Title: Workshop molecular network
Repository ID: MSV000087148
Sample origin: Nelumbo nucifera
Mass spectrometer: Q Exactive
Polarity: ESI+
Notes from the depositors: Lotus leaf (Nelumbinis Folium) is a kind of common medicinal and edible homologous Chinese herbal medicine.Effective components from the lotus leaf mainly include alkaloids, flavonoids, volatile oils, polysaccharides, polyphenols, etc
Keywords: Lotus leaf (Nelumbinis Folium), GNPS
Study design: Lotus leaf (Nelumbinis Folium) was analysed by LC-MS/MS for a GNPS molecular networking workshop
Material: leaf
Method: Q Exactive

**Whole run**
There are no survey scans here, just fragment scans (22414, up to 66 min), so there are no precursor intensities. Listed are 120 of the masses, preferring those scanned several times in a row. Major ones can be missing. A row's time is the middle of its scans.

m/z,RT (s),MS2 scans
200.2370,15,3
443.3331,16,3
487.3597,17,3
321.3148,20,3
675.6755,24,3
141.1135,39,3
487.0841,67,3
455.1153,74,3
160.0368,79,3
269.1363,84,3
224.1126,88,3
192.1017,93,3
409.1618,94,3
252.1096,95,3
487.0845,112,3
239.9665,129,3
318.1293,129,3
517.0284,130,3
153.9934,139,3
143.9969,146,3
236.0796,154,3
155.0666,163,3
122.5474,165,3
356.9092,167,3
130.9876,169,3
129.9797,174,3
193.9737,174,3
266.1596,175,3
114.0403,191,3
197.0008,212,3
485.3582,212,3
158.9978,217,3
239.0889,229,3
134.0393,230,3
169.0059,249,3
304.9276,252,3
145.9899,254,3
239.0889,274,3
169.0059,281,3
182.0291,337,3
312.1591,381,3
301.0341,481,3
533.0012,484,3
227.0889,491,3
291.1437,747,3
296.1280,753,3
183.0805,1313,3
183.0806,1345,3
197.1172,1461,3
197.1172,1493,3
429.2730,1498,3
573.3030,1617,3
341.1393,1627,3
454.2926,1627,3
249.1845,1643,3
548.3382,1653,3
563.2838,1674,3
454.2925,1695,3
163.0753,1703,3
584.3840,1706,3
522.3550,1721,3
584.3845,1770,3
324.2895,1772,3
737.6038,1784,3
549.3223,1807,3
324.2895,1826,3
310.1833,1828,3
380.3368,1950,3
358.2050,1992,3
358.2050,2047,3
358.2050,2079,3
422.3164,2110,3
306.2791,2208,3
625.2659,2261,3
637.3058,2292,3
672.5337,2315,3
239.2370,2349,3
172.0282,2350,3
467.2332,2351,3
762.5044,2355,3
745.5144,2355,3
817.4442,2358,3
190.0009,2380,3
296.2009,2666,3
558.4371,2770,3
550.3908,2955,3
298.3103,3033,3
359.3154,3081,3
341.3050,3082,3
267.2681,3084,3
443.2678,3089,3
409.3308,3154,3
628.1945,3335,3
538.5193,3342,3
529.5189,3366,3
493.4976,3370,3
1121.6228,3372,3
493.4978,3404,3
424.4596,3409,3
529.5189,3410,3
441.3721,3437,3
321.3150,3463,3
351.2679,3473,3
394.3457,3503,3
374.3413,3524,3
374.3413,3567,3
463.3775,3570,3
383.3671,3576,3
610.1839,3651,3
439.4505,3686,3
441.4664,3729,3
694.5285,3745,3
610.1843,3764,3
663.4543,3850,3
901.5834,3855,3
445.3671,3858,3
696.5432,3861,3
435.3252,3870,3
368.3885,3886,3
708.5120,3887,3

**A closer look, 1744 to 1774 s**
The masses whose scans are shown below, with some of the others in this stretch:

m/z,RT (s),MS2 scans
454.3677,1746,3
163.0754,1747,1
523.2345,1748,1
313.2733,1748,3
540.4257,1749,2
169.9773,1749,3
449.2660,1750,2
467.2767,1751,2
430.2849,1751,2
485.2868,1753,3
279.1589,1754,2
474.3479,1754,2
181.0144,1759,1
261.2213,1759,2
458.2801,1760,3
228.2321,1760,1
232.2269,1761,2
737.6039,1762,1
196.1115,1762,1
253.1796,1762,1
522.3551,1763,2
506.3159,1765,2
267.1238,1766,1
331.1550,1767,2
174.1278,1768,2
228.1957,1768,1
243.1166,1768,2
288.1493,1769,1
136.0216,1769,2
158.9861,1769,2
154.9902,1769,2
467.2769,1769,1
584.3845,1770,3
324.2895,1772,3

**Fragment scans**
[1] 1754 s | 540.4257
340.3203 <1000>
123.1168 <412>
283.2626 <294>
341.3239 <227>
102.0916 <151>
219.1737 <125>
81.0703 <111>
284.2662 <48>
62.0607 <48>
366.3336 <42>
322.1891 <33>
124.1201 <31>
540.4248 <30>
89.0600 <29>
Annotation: C31H58NO6+; most likely C31H57NO6 as [M+H]+. No structure assigned.

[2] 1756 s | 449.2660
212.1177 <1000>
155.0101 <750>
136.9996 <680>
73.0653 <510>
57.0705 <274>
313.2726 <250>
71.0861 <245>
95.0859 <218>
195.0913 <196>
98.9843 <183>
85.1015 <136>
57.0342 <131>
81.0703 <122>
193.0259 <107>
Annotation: By mass alone: 95.0859 C7H11+, 85.1015 C6H13+, 81.0703 C6H9+, 73.0653 C4H9O+, 71.0861 C5H11+. Ranked ion formulas (unconfirmed): C27H38NaO4+ 0.11.

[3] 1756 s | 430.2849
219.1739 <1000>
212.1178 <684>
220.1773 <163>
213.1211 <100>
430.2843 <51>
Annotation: Tentative composition C28H36N3O+. Estimated probability 0.63.
Ranked candidates for C28H35N3O [M+H]+:
CC(C)(C)c1cc(CNC(=Nc2ccccc2)Nc2ccccc2)cc(C(C)(C)C)c1O (in silico) (13%)
something else (87%)
Annotated peaks:
212.1178 C13H14N3+
219.1739 C15H23O+
430.2843 C28H36N3O+ (precursor)

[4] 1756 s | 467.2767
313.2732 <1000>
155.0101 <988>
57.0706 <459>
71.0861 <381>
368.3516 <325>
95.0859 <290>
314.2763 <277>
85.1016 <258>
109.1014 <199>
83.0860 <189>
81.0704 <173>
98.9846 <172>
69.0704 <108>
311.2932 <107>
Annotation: Tentative composition C22H44O8P+. Estimated probability 0.68.
Annotated peaks:
57.0706 C4H9+
69.0704 C5H9+
71.0861 C5H11+
81.0704 C6H9+
83.0860 C6H11+
85.1016 C6H13+
95.0859 C7H11+
98.9846 H4O4P+
109.1014 C8H13+
155.0101 C3H8O5P+
313.2732 C19H37O3+

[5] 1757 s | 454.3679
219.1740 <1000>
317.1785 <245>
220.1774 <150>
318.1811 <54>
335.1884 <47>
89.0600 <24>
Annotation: Ranked ion formulas (unconfirmed): C30H48NO2+ 0.66.

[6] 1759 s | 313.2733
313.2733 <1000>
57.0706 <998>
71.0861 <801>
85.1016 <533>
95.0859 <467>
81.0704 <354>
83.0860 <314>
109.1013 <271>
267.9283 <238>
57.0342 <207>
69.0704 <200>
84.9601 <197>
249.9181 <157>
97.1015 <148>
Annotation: Probably MG 16:0, C19H38O4, as [M+H-H2O]+. Estimated probability 0.89.
Annotated peaks:
57.0342 C3H5O+
57.0706 C4H9+
69.0704 C5H9+
71.0861 C5H11+
81.0704 C6H9+
83.0860 C6H11+
85.1016 C6H13+
95.0859 C7H11+
97.1015 C7H13+
109.1013 C8H13+
313.2733 C19H37O3+ (precursor)

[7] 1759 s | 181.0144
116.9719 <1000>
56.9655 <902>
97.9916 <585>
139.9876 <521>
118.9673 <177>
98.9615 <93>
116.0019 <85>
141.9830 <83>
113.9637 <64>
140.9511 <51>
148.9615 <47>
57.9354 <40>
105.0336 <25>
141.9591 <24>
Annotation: Likely inorganic or metal-containing ion. Estimated probability 0.80.

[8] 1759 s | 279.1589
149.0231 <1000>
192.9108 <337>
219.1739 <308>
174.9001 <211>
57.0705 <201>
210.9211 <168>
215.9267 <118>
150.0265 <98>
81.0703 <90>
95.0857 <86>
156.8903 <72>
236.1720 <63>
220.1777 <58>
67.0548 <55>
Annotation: C16H23O4+; most likely C16H22O4 as [M+H]+. No structure assigned. Estimated probability 0.79. Class: Benzene and substituted derivatives.
Ranked candidates for C16H22O4 [M+H]+:
Dibutyl phthalate, CCCCOC(=O)c1ccccc1C(=O)OCCCC (15%)
Diisobutyl phthalate, CC(C)COC(=O)c1ccccc1C(=O)OCC(C)C (5%)
something else (80%)
Annotated peaks:
57.0705 C4H9+
67.0548 C5H7+
81.0703 C6H9+
95.0857 C7H11+
149.0231 C8H5O3+

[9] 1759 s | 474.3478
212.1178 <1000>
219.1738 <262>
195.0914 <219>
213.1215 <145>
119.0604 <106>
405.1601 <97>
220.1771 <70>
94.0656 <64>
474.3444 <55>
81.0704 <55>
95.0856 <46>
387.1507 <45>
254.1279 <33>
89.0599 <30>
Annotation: By mass alone: 119.0604 C7H7N2+, 94.0656 C6H8N+, 81.0704 C6H9+.

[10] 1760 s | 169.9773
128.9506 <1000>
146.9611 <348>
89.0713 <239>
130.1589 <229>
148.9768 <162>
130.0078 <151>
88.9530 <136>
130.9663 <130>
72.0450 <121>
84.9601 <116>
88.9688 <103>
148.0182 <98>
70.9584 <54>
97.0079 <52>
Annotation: Likely inorganic or metal-containing ion. Estimated probability 0.80.

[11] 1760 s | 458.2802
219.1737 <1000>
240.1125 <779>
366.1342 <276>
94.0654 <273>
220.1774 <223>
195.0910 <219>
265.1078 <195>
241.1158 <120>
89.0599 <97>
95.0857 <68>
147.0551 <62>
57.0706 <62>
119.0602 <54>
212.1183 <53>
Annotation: By mass alone: 147.0551 C8H7N2O+, 119.0602 C7H7N2+, 95.0857 C7H11+, 94.0654 C6H8N+, 89.0599 C4H9O2+.

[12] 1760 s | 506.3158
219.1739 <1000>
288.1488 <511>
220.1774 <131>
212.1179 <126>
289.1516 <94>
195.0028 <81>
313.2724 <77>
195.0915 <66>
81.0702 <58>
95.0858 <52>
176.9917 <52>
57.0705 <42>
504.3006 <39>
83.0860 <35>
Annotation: By mass alone: 95.0858 C7H11+, 81.0702 C6H9+.

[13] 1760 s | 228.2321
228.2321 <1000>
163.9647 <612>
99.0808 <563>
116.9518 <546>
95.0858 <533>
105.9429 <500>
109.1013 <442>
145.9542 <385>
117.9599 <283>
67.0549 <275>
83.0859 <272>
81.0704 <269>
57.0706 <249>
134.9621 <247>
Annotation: Tentative composition C14H30NO+. This spectrum alone may not be enough to confirm it.

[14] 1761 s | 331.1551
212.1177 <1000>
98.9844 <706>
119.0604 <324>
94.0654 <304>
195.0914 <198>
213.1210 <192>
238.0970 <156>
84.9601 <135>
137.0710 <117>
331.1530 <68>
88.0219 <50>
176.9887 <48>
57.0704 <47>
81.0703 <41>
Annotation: Tentative composition C20H19N4O+. Estimated probability 0.69. Class: Benzene and substituted derivatives.
Ranked candidates for C20H18N4O [M+H]+:
1-(N,N'-diphenylcarbamimidoyl)-3-phenylurea, O=C(NC(=Nc1ccccc1)Nc1ccccc1)Nc1ccccc1 (34%)
something else (66%)
Annotated peaks:
57.0704 C4H9+
81.0703 C6H9+
94.0654 C6H8N+
119.0604 C7H7N2+
137.0710 C7H9N2O+
195.0914 C13H11N2+
212.1177 C13H14N3+
238.0970 C14H12N3O+
331.1530 C20H19N4O+ (precursor)

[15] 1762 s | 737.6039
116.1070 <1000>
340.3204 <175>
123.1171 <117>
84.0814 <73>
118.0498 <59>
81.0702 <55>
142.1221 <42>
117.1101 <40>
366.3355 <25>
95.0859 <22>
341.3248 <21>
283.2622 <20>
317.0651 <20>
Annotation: Ranked ion formulas (unconfirmed): C43H81N2O7+ 0.57. Assuming C43H81N2O7+: peaks explained: 340.3204 C21H42NO2+, 142.1221 C8H16NO+, 123.1171 C9H15+, 118.0498 C4H8NO3+, 116.1070 C6H14NO+, 84.0814 C5H10N+, 81.0702 C6H9+.

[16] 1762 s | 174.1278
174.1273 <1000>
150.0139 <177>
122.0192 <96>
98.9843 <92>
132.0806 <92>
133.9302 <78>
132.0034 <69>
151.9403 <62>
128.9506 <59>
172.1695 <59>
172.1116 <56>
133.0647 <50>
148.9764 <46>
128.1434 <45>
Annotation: Tentative composition C12H16N+. This spectrum alone may not be enough to confirm it.

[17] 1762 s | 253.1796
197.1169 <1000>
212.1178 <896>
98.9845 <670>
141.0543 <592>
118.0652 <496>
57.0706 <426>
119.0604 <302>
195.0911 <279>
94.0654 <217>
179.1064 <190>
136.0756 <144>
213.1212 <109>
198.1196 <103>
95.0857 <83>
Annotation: C15H25O3+; most likely C15H24O3 as [M+H]+. No structure assigned. Some main peaks are unassigned, so the spectrum may be mixed.

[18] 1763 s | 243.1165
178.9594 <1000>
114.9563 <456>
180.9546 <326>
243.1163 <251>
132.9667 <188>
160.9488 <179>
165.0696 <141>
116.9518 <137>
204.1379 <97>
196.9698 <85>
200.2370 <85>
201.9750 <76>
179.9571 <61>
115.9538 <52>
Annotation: The ion is C19H15+. A better scan would help confirm this. Some main peaks are unassigned, so the spectrum may be mixed.

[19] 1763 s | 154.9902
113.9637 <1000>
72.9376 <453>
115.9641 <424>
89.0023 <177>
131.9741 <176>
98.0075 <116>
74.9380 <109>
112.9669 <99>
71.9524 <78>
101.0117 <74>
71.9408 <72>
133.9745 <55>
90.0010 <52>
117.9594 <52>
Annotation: Likely inorganic or metal-containing ion. Estimated probability 0.80.

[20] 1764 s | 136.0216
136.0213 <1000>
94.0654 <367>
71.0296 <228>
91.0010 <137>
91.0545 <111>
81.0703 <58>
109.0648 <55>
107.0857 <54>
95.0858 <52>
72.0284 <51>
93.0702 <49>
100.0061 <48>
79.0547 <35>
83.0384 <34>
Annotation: Tentative composition C7H6NS+. This spectrum alone may not be enough to confirm it.

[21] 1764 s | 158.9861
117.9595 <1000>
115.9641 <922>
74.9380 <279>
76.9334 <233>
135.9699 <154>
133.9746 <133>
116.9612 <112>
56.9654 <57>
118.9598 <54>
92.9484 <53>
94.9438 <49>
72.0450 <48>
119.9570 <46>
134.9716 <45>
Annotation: Likely inorganic or metal-containing ion. Estimated probability 0.80.

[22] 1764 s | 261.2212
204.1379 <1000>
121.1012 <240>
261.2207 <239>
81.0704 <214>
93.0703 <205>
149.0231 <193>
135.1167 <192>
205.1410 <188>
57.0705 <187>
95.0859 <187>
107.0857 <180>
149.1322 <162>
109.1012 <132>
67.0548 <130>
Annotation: The ion is C18H29O+. Estimated probability 1.00.
Annotated peaks:
57.0705 C4H9+
67.0548 C5H7+
81.0704 C6H9+
93.0703 C7H9+
95.0859 C7H11+
107.0857 C8H11+
109.1012 C8H13+
121.1012 C9H13+
135.1167 C10H15+
149.1322 C11H17+
261.2207 C18H29O+ (precursor)

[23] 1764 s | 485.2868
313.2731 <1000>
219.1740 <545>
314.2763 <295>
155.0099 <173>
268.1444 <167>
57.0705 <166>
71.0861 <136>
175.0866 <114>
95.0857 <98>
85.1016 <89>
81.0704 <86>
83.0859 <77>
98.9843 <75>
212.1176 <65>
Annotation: Tentative composition C22H46O9P+.

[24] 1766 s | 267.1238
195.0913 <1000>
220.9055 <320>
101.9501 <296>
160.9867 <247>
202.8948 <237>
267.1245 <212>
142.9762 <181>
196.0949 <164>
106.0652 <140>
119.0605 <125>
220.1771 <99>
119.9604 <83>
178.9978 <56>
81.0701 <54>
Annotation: By mass alone: 119.0605 C7H7N2+, 106.0652 C7H8N+, 81.0701 C6H9+.

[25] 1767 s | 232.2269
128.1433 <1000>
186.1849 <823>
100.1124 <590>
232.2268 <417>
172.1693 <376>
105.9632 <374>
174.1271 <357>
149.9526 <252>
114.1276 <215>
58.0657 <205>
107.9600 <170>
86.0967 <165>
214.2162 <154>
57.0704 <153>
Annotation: Tentative composition C13H30NO2+. Estimated probability 0.79.
Annotated peaks:
57.0704 C4H9+
58.0657 C3H8N+
86.0967 C5H12N+
100.1124 C6H14N+
114.1276 C7H16N+
128.1433 C8H18N+
172.1693 C10H22NO+
186.1849 C11H24NO+
214.2162 C13H28NO+
232.2268 C13H30NO2+ (precursor)

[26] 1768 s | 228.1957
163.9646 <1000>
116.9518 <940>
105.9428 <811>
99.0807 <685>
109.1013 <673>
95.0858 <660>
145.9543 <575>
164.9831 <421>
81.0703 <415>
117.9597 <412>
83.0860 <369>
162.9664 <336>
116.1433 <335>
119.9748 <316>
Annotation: Tentative composition C13H26NO2+.

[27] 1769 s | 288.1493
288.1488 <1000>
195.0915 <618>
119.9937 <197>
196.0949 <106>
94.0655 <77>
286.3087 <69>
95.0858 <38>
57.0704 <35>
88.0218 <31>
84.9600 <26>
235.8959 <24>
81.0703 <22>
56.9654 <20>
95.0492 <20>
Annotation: Tentatively Triphenylguanidine, c1ccc(N=C(Nc2ccccc2)Nc2ccccc2)cc1 or a related isomer (C19H17N3, [M+H]+). Estimated probability 0.53.
Ranked candidates for C19H17N3 [M+H]+:
Triphenylguanidine, c1ccc(N=C(Nc2ccccc2)Nc2ccccc2)cc1 (12%)
C.I. Basic Red 9, N=C1C=CC(=C(c2ccc(N)cc2)c2ccc(N)cc2)C=C1 (6%)
something else (82%)
Annotated peaks:
57.0704 C4H9+
94.0655 C6H8N+
95.0858 C7H11+
195.0915 C13H11N2+
288.1488 C19H18N3+ (precursor)

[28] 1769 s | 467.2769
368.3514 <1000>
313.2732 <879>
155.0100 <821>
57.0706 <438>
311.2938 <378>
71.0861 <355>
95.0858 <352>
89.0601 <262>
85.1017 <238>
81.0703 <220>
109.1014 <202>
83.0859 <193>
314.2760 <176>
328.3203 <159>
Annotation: Tentative composition C22H44O8P+. Estimated probability 0.68.
Annotated peaks:
57.0706 C4H9+
71.0861 C5H11+
81.0703 C6H9+
83.0859 C6H11+
85.1017 C6H13+
89.0601 C4H9O2+
95.0858 C7H11+
109.1014 C8H13+
155.0100 C3H8O5P+
311.2938 C20H39O2+
313.2732 C19H37O3+

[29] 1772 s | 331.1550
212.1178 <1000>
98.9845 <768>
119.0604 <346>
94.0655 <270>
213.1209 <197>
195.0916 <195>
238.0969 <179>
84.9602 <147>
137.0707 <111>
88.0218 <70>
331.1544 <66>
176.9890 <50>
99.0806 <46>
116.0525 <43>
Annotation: Tentative composition C20H19N4O+. Estimated probability 0.69. Class: Benzene and substituted derivatives.
Ranked candidates for C20H18N4O [M+H]+:
1-(N,N'-diphenylcarbamimidoyl)-3-phenylurea, O=C(NC(=Nc1ccccc1)Nc1ccccc1)Nc1ccccc1 (34%)
something else (66%)
Annotated peaks:
94.0655 C6H8N+
99.0806 C6H11O+
119.0604 C7H7N2+
137.0707 C7H9N2O+
195.0916 C13H11N2+
212.1178 C13H14N3+
238.0969 C14H12N3O+
331.1544 C20H19N4O+ (precursor)

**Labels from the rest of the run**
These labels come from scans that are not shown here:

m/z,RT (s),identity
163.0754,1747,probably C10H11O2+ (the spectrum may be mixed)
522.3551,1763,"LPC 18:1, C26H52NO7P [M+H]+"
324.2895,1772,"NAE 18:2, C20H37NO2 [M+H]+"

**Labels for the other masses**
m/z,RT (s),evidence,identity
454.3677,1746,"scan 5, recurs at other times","not assigned (perhaps background, or a peak's tail)"
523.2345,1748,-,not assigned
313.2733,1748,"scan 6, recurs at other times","likely MG 16:0, C19H38O4 [M+H-H2O]+ (perhaps background, or a peak's tail)"
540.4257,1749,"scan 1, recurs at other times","probably C31H57NO6 [M+H]+ (perhaps background, or a peak's tail)"
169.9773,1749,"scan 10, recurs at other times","probably an inorganic or metal-containing ion (perhaps background, or a peak's tail)"
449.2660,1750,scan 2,not assigned
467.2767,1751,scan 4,tentatively C22H44O8P+
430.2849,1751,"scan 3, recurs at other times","tentatively C28H36N3O+ (perhaps background, or a peak's tail)"
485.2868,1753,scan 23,tentatively C22H46O9P+
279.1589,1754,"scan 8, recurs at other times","probably C16H22O4 [M+H]+ (perhaps background, or a peak's tail)"
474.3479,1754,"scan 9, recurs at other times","not assigned (perhaps background, or a peak's tail)"
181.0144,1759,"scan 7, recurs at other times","probably an inorganic or metal-containing ion (perhaps background, or a peak's tail)"
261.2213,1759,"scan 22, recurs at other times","C18H29O+ (perhaps background, or a peak's tail)"
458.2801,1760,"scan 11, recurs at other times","not assigned (perhaps background, or a peak's tail)"
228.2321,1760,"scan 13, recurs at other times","tentatively C14H30NO+ (perhaps background, or a peak's tail)"
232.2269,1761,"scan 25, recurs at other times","tentatively C13H30NO2+ (perhaps background, or a peak's tail)"
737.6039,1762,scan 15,not assigned
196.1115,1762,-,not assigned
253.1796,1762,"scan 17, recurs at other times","probably C15H24O3 [M+H]+ (the spectrum may be mixed) (perhaps background, or a peak's tail)"
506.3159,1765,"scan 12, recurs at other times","not assigned (perhaps background, or a peak's tail)"
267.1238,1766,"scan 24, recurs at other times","not assigned (perhaps background, or a peak's tail)"
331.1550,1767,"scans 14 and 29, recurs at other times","tentatively C20H19N4O+ (perhaps background, or a peak's tail)"
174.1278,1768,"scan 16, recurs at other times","tentatively C12H16N+ (perhaps background, or a peak's tail)"
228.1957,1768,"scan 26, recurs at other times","tentatively C13H26NO2+ (perhaps background, or a peak's tail)"
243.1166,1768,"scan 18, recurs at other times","probably C19H15+ (the spectrum may be mixed) (perhaps background, or a peak's tail)"
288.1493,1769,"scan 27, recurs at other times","tentatively Triphenylguanidine or an isomer, C19H17N3 [M+H]+, usually a lab contaminant (perhaps background, or a peak's tail)"
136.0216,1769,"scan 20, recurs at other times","tentatively C7H6NS+ (perhaps background, or a peak's tail)"
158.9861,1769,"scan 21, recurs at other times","probably an inorganic or metal-containing ion (perhaps background, or a peak's tail)"
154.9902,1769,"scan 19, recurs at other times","probably an inorganic or metal-containing ion (perhaps background, or a peak's tail)"
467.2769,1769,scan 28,tentatively C22H44O8P+
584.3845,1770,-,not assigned